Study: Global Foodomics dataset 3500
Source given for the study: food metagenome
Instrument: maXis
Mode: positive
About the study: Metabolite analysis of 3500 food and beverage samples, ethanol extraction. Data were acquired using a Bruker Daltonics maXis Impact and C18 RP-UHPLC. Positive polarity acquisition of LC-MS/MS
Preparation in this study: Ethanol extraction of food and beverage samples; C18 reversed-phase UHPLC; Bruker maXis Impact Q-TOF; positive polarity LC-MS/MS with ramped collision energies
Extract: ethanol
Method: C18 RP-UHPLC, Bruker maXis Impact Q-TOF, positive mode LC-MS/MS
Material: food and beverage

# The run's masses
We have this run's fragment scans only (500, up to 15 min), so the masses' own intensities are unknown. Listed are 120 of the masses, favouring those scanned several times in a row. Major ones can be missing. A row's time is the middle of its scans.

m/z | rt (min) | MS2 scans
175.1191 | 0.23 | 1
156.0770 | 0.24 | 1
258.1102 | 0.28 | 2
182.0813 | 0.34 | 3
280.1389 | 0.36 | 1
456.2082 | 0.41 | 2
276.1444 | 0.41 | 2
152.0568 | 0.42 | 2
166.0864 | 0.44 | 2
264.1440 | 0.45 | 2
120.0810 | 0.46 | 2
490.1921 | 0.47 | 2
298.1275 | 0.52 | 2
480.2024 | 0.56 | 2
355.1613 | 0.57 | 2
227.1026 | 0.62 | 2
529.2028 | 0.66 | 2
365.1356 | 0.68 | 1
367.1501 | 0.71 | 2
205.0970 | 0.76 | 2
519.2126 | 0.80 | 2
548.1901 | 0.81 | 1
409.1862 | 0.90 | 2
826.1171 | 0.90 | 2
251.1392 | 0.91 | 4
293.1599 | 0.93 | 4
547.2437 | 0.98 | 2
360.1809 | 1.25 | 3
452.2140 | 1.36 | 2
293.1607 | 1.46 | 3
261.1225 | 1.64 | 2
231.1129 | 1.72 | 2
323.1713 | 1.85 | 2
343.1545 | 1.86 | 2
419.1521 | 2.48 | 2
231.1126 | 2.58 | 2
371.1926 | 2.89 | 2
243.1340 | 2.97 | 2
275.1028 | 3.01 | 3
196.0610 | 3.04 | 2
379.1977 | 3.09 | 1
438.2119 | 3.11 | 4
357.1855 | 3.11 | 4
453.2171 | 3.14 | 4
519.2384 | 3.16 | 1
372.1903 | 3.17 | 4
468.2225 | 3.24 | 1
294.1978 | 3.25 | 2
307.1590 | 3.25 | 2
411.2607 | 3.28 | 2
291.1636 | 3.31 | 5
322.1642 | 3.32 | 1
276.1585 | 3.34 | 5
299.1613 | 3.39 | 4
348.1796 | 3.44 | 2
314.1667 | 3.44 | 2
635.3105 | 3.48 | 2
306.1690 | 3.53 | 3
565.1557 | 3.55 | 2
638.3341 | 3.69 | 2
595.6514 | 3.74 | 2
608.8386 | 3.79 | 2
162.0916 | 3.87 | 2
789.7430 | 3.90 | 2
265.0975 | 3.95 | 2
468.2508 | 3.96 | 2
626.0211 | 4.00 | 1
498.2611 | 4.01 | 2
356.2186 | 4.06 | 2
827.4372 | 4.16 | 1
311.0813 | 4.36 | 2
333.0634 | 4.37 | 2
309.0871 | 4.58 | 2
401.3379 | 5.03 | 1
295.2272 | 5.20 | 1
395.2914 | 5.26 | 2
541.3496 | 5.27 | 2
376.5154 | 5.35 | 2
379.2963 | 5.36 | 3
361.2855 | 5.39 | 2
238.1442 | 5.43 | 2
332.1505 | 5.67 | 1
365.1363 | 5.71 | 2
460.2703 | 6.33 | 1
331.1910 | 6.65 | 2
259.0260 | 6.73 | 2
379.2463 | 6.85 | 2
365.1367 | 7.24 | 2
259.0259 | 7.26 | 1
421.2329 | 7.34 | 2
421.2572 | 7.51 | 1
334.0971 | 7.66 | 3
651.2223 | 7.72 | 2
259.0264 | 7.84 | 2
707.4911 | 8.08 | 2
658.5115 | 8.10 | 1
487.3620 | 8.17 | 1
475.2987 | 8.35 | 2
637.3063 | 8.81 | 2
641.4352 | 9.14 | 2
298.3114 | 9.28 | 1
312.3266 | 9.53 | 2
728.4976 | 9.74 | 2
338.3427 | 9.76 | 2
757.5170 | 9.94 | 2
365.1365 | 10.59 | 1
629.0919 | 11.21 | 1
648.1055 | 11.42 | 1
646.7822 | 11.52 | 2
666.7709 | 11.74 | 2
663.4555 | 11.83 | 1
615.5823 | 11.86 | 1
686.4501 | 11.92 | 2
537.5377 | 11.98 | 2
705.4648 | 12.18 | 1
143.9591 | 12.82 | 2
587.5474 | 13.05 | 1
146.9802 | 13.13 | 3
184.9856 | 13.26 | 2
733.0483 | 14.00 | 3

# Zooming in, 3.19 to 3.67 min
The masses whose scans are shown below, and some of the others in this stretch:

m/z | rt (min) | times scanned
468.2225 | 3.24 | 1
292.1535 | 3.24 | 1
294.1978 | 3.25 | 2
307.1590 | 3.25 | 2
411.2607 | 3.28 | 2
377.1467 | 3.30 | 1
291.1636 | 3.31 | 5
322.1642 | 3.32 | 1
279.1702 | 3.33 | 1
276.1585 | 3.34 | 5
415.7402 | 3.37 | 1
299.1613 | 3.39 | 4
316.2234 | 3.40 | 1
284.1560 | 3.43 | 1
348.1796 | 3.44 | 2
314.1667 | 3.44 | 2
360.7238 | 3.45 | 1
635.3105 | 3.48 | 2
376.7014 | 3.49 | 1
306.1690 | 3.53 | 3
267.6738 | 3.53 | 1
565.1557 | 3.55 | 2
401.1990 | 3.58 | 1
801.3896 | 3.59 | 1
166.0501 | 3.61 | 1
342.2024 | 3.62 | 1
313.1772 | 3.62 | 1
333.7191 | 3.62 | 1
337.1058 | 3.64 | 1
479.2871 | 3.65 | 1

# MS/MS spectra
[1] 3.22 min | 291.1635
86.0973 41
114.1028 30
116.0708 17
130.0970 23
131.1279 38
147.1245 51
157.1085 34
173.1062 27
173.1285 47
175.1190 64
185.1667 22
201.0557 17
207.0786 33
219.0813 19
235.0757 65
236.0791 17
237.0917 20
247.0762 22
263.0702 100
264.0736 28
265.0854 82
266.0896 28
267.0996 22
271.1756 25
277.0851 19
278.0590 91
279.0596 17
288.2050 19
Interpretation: Fragments with one fitting formula: 147.1245 C5H15N4O+, 86.0973 C5H12N+. No formula scored well. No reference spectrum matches.

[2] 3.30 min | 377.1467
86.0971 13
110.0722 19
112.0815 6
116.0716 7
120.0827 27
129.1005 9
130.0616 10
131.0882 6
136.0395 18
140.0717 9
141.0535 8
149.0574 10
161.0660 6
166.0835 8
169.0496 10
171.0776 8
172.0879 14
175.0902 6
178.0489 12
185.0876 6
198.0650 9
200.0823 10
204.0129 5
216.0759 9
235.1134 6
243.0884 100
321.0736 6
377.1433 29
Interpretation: Fragments: 243.0884 C12H11N4O2+, 110.0722 C5H8N3+. [M+H]+ of C17H20N4O6; best candidate, uncertain: Riboflavin, Cc1cc2nc3c(=O)[nH]c(=O)nc-3n(CC(O)C(O)C(O)CO)c2cc1C. (p = 0.58). Likely class: Pteridines and derivatives.
Chance of each structure for C17H20N4O6 [M+H]+: Riboflavin, Cc1cc2nc3c(=O)[nH]c(=O)nc-3n(CC(O)C(O)C(O)CO)c2cc1C: 0.58 | Cc1ccc2c(nc3c(=O)[nH]c(=O)nc-3n2CC(O)C(O)C(O)CO)c1C: 0.06 | Cc1cc2nc3[nH]c(=O)n(CC(O)C(O)C(O)CO)c(=O)c3nc2cc1C: 0.04 | other: 0.32

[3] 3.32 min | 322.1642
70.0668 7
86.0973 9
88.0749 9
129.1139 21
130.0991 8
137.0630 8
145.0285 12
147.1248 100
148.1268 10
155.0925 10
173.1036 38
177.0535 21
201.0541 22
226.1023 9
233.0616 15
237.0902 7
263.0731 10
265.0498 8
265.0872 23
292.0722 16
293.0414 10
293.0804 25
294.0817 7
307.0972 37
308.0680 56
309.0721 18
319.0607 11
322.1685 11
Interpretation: Fragments with one fitting formula: 155.0925 C6H11N4O+, 147.1248 C5H15N4O+, 86.0973 C5H12N+. No formula scored well. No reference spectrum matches.

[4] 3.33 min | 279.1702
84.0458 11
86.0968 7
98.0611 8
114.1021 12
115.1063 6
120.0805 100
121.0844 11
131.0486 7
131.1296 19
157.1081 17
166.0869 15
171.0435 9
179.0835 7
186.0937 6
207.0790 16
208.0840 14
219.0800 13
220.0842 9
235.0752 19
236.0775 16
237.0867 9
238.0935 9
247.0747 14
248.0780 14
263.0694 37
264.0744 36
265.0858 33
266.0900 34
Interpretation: Composition C15H23N2O3+; not identified further. This scan alone may not settle the call. Some main peaks are unassigned, so the spectrum may be mixed.

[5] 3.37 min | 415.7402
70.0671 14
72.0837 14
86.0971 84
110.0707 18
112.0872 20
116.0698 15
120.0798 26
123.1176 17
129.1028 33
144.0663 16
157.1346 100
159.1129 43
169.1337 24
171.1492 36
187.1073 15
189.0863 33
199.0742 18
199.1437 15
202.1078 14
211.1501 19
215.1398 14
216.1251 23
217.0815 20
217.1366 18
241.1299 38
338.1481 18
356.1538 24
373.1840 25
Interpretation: Fragments with one fitting formula: 159.1129 C7H15N2O2+, 129.1028 C6H13N2O+, 123.1176 C9H15+, 110.0707 C5H8N3+, 86.0971 C5H12N+. No formula scored well. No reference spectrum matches.

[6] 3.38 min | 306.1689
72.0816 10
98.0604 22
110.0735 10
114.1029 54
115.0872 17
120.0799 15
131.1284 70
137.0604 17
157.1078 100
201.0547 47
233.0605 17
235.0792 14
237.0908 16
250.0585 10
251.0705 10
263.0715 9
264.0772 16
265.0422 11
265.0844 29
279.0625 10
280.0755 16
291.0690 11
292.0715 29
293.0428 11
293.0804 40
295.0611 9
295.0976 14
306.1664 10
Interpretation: Fragments with one fitting formula: 157.1078 C6H13N4O+, 137.0604 C8H9O2+, 131.1284 C5H15N4+, 115.0872 C5H11N2O+, 98.0604 C5H8NO+. No formula scored well. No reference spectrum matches.

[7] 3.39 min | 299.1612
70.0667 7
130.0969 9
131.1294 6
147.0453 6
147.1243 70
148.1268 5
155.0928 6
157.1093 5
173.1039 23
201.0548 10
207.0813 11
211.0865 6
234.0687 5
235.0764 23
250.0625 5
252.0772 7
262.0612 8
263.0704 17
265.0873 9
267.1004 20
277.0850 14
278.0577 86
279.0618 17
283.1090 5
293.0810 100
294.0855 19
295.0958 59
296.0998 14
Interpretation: Fragments with one fitting formula: 147.1243 C5H15N4O+, 131.1294 C5H15N4+, 130.0969 C5H12N3O+. No formula scored well. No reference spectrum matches.

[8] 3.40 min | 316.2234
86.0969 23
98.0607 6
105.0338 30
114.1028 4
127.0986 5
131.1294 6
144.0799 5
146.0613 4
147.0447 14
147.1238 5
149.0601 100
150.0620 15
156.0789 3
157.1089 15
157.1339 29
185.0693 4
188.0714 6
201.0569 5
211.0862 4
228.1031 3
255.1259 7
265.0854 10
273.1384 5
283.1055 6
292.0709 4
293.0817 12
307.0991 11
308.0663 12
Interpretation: C15H30N3O4+; most likely C15H29N3O4 as [M+H]+. No structure assigned. This scan alone may not settle the call. (p = 0.92).
Chance of each structure for C15H29N3O4 [M+H]+: Ala-Ile-Ile, CCC(C)C(NC(=O)C(NC(=O)C(C)N)C(C)CC)C(=O)O: 0.07 | Ala-Ile-Leu, CCC(C)C(NC(=O)C(C)N)C(=O)NC(CC(C)C)C(=O)O: 0.05 | Ala-Leu-Ile, CCC(C)C(NC(=O)C(CC(C)C)NC(=O)C(C)N)C(=O)O: 0.04 | Ala-Leu-Leu, CC(C)CC(NC(=O)C(CC(C)C)NC(=O)C(C)N)C(=O)O: 0.03 | other: 0.81

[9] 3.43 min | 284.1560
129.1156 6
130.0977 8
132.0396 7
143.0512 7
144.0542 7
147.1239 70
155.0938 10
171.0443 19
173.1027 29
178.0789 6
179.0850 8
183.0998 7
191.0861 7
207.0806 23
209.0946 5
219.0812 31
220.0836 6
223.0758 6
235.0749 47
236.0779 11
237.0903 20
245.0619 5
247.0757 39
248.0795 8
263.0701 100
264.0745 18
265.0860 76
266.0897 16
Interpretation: Fragments with one fitting formula: 147.1239 C5H15N4O+. No formula scored well. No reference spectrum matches.

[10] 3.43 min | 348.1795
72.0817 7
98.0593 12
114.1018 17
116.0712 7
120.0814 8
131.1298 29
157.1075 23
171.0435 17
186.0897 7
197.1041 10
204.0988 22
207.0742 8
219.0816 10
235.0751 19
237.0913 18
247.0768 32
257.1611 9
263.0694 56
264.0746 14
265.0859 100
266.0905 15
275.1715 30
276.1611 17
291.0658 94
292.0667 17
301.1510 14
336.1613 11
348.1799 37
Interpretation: Fragments with one fitting formula: 131.1298 C5H15N4+, 120.0814 C8H10N+, 116.0712 C5H10NO2+, 72.0817 C4H10N+. No formula scored well. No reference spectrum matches.

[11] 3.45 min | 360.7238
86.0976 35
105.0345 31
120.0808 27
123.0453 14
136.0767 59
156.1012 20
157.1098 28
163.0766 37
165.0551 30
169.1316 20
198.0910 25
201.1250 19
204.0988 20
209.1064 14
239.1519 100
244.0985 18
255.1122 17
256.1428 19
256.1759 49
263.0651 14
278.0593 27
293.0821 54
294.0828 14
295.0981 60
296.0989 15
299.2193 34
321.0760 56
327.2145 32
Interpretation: Fragments with one fitting formula: 120.0808 C8H10N+. No formula scored well. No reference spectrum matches.

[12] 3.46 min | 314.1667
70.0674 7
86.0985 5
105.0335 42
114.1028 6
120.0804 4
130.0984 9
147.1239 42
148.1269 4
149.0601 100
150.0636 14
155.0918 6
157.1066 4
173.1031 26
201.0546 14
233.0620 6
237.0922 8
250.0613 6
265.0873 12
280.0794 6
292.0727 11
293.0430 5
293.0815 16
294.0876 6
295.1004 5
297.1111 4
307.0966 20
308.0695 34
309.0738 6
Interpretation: Fragments with one fitting formula: 147.1239 C5H15N4O+. No formula scored well. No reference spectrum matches.

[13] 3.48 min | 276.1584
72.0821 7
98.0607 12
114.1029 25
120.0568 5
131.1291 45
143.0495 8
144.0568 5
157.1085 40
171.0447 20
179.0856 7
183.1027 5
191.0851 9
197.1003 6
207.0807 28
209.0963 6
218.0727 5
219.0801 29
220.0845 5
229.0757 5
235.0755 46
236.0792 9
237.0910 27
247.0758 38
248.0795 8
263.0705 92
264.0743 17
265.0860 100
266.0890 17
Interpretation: Fragments with one fitting formula: 157.1085 C6H13N4O+, 131.1291 C5H15N4+, 98.0607 C5H8NO+. No formula scored well. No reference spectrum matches.

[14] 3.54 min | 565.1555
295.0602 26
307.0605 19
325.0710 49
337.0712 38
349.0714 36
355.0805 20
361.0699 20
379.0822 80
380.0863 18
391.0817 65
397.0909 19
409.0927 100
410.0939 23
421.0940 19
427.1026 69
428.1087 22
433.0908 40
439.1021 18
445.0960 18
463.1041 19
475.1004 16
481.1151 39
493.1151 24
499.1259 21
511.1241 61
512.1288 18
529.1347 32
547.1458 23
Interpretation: Mass differences fit H2O to 547.1458, 2 H2O to 529.1347, 3 H2O to 511.1241. Composition C26H29O14+; not identified further. (p = 1.00)

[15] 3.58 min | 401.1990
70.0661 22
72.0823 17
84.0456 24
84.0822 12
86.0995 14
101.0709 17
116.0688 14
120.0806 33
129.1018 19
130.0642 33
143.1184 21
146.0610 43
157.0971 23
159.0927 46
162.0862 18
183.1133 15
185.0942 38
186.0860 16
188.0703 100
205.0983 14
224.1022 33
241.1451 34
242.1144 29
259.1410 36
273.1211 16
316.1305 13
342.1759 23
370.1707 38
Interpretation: Fragments with one fitting formula: 143.1184 C7H15N2O+, 120.0806 C8H10N+, 101.0709 C4H9N2O+. No formula scored well. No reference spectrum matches.

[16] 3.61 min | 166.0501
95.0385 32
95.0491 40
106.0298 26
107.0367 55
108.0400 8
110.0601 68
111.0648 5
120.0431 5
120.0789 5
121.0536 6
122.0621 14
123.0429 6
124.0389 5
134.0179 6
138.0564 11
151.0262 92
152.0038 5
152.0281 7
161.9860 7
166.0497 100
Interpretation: Mass differences fit C2H4O2 to 106.0298. Ion formula probably C8H8NO3+. This spectrum alone may not be enough to confirm it. (p = 0.84).
Chance of each structure for C8H7NO3 [M+H]+: Coixol, COc1ccc2nc(O)oc2c1: 0.33 | 5-methoxy-3H-1,3-benzoxazol-2-one, COc1ccc2oc(=O)[nH]c2c1: 0.08 | other: 0.59

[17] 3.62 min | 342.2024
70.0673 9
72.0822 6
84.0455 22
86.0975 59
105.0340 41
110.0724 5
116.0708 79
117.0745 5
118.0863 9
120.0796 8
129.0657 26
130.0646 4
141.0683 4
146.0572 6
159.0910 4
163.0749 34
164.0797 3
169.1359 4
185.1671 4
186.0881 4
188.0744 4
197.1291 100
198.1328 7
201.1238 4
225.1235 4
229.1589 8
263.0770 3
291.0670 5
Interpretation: C16H28N3O5+; most likely C16H27N3O5 as [M+H]+. No structure assigned. (p = 0.76).
Chance of each structure for C16H27N3O5 [M+H]+: CCCC(NC(=O)C(NC(=O)C1CCC(=O)N1)C(C)CC)C(=O)O (in silico): 0.10 | other: 0.90

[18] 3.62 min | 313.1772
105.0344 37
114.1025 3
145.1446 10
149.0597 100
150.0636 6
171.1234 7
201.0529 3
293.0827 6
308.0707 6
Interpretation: Fragments with one fitting formula: 171.1234 C7H15N4O+, 145.1446 C6H17N4+. No formula scored well. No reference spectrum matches.

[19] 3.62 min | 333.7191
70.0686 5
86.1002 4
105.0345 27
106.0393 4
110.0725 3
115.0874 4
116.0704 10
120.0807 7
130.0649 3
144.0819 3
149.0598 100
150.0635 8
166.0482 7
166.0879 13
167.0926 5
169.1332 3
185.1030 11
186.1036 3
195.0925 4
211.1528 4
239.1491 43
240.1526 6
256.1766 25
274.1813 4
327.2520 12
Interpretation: Fragments with one fitting formula: 120.0807 C8H10N+, 116.0704 C5H10NO2+. No formula scored well. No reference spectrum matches.

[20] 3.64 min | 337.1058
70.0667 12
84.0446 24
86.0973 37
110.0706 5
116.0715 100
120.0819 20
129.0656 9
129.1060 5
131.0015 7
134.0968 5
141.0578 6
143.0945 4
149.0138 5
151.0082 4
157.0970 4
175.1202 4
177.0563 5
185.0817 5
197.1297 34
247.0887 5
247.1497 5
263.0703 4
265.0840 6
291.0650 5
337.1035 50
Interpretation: Fragments with one fitting formula: 129.0656 C5H9N2O2+, 116.0715 C5H10NO2+, 110.0706 C5H8N3+, 86.0973 C5H12N+, 84.0446 C4H6NO+. No formula scored well. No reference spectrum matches.

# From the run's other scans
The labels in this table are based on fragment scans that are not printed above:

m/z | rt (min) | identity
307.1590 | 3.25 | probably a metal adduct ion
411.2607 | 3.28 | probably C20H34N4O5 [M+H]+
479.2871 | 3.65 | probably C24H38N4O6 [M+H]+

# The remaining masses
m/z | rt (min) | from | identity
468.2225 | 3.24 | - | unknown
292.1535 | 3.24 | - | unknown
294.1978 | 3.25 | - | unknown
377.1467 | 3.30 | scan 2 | tentatively Riboflavin, C17H20N4O6 [M+H]+
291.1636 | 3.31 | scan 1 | unknown
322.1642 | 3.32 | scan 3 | unknown
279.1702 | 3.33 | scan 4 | probably C15H23N2O3+ (the spectrum may be mixed)
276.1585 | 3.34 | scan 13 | unknown
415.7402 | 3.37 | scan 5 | unknown
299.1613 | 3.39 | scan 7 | unknown
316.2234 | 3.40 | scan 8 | probably C15H29N3O4 [M+H]+
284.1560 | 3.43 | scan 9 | unknown
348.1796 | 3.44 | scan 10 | unknown
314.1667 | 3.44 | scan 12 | unknown
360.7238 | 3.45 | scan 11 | unknown
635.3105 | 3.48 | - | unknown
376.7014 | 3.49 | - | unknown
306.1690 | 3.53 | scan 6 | unknown
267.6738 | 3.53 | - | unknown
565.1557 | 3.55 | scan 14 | C26H29O14+
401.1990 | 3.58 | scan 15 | unknown
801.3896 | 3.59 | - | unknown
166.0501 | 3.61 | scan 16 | tentatively C8H8NO3+
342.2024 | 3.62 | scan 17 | probably C16H27N3O5 [M+H]+
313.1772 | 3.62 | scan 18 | unknown
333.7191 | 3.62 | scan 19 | unknown
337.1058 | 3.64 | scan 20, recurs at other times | unknown (perhaps background, or a peak's tail)